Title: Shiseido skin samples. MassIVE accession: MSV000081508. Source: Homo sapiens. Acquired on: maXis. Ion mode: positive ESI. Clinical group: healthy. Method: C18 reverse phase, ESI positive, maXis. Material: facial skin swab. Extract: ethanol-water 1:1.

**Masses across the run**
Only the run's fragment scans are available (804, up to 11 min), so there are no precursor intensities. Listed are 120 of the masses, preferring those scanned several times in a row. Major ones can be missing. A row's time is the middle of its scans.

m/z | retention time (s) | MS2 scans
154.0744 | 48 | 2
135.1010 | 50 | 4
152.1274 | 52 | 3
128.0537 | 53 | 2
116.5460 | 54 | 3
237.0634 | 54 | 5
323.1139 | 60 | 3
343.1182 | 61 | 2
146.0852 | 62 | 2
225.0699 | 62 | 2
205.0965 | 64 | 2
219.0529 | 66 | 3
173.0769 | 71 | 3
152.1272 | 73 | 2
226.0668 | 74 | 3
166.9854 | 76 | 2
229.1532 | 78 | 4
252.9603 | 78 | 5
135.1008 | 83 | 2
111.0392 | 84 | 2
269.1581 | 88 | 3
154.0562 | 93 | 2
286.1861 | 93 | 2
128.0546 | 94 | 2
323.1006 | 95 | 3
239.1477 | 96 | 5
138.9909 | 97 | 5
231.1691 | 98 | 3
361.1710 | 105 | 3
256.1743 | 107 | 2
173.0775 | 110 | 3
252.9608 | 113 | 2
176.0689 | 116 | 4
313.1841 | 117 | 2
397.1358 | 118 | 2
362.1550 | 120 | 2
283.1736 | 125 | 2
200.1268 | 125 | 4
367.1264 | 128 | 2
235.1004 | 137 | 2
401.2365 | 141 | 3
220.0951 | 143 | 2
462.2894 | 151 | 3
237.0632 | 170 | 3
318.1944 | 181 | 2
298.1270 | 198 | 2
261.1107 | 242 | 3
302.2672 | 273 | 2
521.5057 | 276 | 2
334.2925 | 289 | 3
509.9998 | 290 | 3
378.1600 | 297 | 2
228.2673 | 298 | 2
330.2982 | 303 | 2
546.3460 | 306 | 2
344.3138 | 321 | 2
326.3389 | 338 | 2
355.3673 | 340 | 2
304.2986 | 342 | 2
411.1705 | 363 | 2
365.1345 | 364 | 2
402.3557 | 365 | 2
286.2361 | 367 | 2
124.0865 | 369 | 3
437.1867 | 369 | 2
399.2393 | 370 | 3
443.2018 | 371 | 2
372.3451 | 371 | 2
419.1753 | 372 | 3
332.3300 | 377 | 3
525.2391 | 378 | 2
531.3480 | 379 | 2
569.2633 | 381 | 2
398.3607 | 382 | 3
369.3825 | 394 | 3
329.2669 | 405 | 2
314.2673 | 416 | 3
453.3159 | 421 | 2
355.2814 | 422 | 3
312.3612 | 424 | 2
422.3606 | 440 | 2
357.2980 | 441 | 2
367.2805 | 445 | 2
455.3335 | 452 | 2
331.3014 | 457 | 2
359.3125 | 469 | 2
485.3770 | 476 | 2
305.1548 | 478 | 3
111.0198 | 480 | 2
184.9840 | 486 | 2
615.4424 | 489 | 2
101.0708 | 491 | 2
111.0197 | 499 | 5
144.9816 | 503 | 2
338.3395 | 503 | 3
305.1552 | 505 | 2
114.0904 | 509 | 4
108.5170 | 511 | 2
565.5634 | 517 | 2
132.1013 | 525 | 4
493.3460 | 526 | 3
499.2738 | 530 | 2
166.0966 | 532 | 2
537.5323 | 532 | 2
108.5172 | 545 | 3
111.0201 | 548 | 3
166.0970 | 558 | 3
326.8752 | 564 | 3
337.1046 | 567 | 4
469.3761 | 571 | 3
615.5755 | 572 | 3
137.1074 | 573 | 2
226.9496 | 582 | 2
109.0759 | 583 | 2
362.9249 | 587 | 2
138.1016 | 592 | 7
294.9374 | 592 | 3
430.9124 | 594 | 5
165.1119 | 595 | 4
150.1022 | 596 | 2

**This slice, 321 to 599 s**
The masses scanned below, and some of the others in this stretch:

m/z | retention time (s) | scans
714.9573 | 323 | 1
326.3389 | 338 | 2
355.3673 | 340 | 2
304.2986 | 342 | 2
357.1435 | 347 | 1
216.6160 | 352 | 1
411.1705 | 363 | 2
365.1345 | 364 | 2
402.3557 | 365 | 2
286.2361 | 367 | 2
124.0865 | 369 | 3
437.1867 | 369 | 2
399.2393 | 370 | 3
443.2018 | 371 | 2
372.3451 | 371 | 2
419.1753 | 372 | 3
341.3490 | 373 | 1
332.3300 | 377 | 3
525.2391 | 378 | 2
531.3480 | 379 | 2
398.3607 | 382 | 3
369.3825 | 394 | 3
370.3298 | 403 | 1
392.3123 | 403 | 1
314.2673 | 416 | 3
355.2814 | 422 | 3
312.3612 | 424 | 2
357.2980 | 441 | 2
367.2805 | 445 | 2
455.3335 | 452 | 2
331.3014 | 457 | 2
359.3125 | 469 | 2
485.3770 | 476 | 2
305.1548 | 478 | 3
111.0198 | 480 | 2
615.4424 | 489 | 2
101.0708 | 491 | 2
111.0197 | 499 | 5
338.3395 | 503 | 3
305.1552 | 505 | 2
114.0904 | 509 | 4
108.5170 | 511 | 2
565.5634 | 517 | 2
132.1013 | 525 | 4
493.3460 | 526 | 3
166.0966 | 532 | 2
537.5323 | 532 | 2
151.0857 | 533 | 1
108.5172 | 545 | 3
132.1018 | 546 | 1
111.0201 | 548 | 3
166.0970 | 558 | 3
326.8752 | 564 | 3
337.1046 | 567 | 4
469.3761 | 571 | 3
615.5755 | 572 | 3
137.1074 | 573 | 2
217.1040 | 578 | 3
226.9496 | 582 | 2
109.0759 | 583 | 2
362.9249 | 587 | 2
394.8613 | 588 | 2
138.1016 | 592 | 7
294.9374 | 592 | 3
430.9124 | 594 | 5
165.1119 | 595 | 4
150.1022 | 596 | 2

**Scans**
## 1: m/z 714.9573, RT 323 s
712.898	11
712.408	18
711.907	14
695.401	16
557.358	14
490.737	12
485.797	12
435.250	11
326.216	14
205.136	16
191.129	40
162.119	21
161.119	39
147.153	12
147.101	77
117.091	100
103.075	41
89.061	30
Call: By mass alone: 89.061 C4H9O2+. Commonly read as 89.061 (polyethylene glycol unit), though other structures fit. Formula: undetermined. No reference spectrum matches.

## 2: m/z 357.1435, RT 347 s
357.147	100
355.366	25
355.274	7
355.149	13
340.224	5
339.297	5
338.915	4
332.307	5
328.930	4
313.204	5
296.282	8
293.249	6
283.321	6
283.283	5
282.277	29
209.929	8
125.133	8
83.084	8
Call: By mass alone: 125.133 C9H17+, 83.084 C6H11+. Formula: undetermined. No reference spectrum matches.

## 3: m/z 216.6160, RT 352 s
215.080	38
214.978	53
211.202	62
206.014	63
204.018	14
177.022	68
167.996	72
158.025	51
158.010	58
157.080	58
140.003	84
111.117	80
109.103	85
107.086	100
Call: Formula: undetermined. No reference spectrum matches.

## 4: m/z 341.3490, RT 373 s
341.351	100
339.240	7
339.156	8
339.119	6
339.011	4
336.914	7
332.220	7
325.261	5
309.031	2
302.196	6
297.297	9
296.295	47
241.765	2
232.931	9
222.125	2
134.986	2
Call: Tentative composition C21H45N2O+. This scan alone may not settle the call.

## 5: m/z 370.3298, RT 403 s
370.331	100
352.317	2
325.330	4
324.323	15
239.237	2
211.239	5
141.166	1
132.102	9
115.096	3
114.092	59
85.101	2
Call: Losses from the precursor: CH2O2 to 324.323. Fragment formulas: 324.323 C21H42NO+, 239.237 C16H31O+, 132.102 C6H14NO2+, 114.092 C6H12NO+. [M+H]+ of C22H43NO3; a weak lead is 6-(hexadecanoylamino)hexanoic acid, CCCCCCCCCCCCCCCC(=O)NCCCCCC(=O)O or something close to it.
Ranked candidates for C22H43NO3 [M+H]+:
  6-(hexadecanoylamino)hexanoic acid, CCCCCCCCCCCCCCCC(=O)NCCCCCC(=O)O: 0.12
  something else: 0.88

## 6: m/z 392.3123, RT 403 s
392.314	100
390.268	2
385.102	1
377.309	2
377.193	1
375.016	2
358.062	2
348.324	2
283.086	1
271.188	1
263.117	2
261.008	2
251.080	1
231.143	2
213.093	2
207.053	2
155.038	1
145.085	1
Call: Comes out with scan 5, and together they fit one molecule, C22H43NO3, as [M+H]+ there and [M+Na]+ here. The ion is then C22H43NNaO3+.

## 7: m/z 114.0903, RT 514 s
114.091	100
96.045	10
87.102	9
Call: Tentative composition C6H12NO+. Another ion of the same compound would help confirm this.

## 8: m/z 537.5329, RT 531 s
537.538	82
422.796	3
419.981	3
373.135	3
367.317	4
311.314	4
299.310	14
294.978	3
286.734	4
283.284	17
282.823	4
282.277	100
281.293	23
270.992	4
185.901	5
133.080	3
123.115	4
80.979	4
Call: [M+H]+ of C34H68N2O2; a weak lead is N-[2-(hexadecanoylamino)ethyl]hexadecanamide, CCCCCCCCCCCCCCCC(=O)NCCNC(=O)CCCCCCCCCCCCCCC or something close to it. Class: Fatty Acyls. This scan alone may not settle the call.

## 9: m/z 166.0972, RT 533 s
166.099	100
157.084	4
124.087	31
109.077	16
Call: Losses from the precursor: C2H2O to 124.087. Assigned product ions: 124.087 C6H10N3+, 109.077 C6H9N2+. Likely formula C8H11N3O ([M+H]+, ion C8H12N3O+).

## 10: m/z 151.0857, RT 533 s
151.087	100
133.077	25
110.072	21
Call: Likely formula C8H10N2O ([M+H]+, ion C8H11N2O+). This scan alone may not settle the call.
Ranked candidates for C8H10N2O [M+H]+:
  2-acetyl-2-azabicyclo[3.1.0]hexane-3-carbonitrile, CC(=O)N1C(C#N)CC2CC21: 0.19
  3-acetyl-3-azabicyclo[3.1.0]hexane-2-carbonitrile, CC(=O)N1CC2CC2C1C#N: 0.04
  1-acetyl-3,6-dihydro-2H-pyridine-2-carbonitrile, CC(=O)N1CC=CCC1C#N: 0.04
  something else: 0.73

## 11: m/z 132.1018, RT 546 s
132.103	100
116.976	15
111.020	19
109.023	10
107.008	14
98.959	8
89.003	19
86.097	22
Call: Losses from the precursor: CH2O2 to 86.097. Likely formula C6H13NO2 ([M+H]+, ion C6H14NO2+).

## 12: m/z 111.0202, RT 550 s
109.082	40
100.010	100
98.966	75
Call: Tentative composition C2H8O3P+. This scan alone may not settle the call.

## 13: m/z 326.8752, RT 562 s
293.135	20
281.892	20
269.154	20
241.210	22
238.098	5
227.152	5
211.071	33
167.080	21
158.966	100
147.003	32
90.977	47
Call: Reads as inorganic or metal-containing ion. This scan alone may not settle the call.

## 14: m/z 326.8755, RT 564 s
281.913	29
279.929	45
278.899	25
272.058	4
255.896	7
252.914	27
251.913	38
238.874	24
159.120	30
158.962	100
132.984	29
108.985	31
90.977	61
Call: Reads as inorganic or metal-containing ion. This scan alone may not settle the call.

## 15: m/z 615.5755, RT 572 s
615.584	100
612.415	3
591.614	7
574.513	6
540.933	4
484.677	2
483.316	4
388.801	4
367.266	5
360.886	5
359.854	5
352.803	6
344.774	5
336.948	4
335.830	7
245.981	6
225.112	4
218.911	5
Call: Tentative composition C38H76N2NaO2+. Another ion of the same compound would help confirm this.

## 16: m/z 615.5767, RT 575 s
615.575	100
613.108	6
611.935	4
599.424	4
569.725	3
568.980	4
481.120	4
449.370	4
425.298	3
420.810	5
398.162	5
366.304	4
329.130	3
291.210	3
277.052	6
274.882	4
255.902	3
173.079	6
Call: Tentative composition C38H76N2NaO2+. Another ion of the same compound would help confirm this.

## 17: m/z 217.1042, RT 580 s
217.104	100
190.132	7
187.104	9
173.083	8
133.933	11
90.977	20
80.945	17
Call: Reads as inorganic or metal-containing ion. This scan alone may not settle the call.

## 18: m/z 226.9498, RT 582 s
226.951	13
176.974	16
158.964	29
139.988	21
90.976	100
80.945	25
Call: Reads as salt cluster ion. This scan alone may not settle the call.

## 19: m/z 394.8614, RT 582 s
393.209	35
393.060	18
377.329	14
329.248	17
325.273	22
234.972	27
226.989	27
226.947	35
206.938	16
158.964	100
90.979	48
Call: Reads as salt cluster ion (C3H7O8Cl2Na5K+). This scan alone may not settle the call.

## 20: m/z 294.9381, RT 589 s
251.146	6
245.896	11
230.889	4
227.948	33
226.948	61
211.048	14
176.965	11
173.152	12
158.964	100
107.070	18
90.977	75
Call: Reads as salt cluster ion.

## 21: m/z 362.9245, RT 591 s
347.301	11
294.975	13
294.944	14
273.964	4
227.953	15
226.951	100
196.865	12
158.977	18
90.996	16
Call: Reads as salt cluster ion. This scan alone may not settle the call.

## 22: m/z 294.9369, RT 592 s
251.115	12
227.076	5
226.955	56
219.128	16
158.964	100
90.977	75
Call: Reads as salt cluster ion.

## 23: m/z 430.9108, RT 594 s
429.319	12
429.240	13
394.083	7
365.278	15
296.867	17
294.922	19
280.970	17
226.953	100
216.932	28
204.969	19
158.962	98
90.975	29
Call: Reads as salt cluster ion.

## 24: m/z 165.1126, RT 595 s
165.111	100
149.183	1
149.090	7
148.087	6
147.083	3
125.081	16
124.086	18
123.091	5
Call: Losses from the precursor: NH3 to 148.087. Formula: undetermined. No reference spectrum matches.

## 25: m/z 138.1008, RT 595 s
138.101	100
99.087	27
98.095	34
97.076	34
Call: Peaks explained: 98.095 C6H12N+, 97.076 C5H9N2+. Tentative composition C7H12N3+.

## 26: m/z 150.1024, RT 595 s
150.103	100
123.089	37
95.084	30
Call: Composition C8H12N3+; not identified further. This scan alone may not settle the call.

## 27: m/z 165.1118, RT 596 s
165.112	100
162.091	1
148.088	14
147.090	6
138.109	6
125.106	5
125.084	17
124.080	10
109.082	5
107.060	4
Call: Tentative composition C8H13N4+. This scan alone may not settle the call.

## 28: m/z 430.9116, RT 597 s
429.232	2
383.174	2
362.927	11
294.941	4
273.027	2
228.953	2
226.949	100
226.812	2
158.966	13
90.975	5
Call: Reads as salt cluster ion.

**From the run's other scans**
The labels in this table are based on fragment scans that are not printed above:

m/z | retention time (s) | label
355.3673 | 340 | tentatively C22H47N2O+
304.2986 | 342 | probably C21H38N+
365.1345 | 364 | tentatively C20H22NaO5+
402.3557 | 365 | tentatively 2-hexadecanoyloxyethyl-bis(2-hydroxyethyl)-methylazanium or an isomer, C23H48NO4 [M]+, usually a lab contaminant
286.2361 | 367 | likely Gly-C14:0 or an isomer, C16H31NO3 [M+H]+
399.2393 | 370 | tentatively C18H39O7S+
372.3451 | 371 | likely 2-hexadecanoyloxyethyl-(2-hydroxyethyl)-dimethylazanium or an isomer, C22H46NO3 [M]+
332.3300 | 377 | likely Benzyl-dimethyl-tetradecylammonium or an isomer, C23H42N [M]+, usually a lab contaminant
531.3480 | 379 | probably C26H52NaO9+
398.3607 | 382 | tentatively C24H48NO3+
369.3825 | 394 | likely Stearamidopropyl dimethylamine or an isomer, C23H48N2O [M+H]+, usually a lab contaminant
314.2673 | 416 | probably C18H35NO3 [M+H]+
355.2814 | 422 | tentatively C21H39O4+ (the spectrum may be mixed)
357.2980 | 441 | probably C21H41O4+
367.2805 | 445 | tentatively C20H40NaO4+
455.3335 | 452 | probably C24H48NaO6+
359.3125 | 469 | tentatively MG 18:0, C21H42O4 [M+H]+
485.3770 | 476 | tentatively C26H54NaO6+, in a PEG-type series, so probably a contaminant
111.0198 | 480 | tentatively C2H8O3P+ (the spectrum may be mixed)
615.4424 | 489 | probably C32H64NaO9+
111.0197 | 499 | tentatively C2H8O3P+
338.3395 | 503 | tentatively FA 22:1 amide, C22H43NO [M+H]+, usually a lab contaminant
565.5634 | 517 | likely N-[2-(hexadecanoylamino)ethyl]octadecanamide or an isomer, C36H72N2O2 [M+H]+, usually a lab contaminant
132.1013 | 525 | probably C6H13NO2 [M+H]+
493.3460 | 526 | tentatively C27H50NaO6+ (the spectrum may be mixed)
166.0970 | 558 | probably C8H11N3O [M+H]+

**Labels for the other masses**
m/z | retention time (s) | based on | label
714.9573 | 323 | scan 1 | unknown
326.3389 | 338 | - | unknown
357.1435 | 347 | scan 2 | unknown
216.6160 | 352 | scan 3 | unknown
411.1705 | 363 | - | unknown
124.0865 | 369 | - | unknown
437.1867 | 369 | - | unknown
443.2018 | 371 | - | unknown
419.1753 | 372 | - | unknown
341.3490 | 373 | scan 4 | tentatively C21H45N2O+
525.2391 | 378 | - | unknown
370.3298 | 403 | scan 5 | tentatively 6-(hexadecanoylamino)hexanoic acid or an isomer, C22H43NO3 [M+H]+
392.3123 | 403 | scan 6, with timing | probably [M+Na]+ of the molecule that gives 370.3298 (tentatively 6-(hexadecanoylamino)hexanoic acid or an isomer)
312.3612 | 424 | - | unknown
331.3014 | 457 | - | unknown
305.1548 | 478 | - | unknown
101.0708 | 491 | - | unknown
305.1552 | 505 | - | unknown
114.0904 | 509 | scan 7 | tentatively C6H12NO+
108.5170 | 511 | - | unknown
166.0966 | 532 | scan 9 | probably C8H11N3O [M+H]+
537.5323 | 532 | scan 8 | tentatively N-[2-(hexadecanoylamino)ethyl]hexadecanamide or an isomer, C34H68N2O2 [M+H]+, usually a lab contaminant
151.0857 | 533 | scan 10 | probably C8H10N2O [M+H]+
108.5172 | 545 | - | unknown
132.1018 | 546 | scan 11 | probably C6H13NO2 [M+H]+
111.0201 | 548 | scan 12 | tentatively C2H8O3P+
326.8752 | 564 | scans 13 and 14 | probably an inorganic or metal-containing ion
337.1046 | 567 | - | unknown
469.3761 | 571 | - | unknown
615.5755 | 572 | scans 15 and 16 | tentatively C38H76N2NaO2+
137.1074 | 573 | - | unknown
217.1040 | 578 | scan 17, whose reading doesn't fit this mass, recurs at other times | unknown (perhaps background, or a peak's tail)
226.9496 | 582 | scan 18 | probably a salt cluster ion
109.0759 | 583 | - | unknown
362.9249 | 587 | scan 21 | probably a salt cluster ion
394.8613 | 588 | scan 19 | probably a salt cluster ion
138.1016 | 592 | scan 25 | tentatively C7H12N3+
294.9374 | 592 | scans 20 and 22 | probably a salt cluster ion
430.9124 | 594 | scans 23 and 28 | probably a salt cluster ion
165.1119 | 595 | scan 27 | tentatively C8H13N4+
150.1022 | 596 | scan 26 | probably C8H12N3+

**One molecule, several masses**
- At 403 s, 2 masses probably come from one molecule, tentatively 6-(hexadecanoylamino)hexanoic acid or an isomer (C22H43NO3): 370.3298 [M+H]+ and 392.3123 [M+Na]+.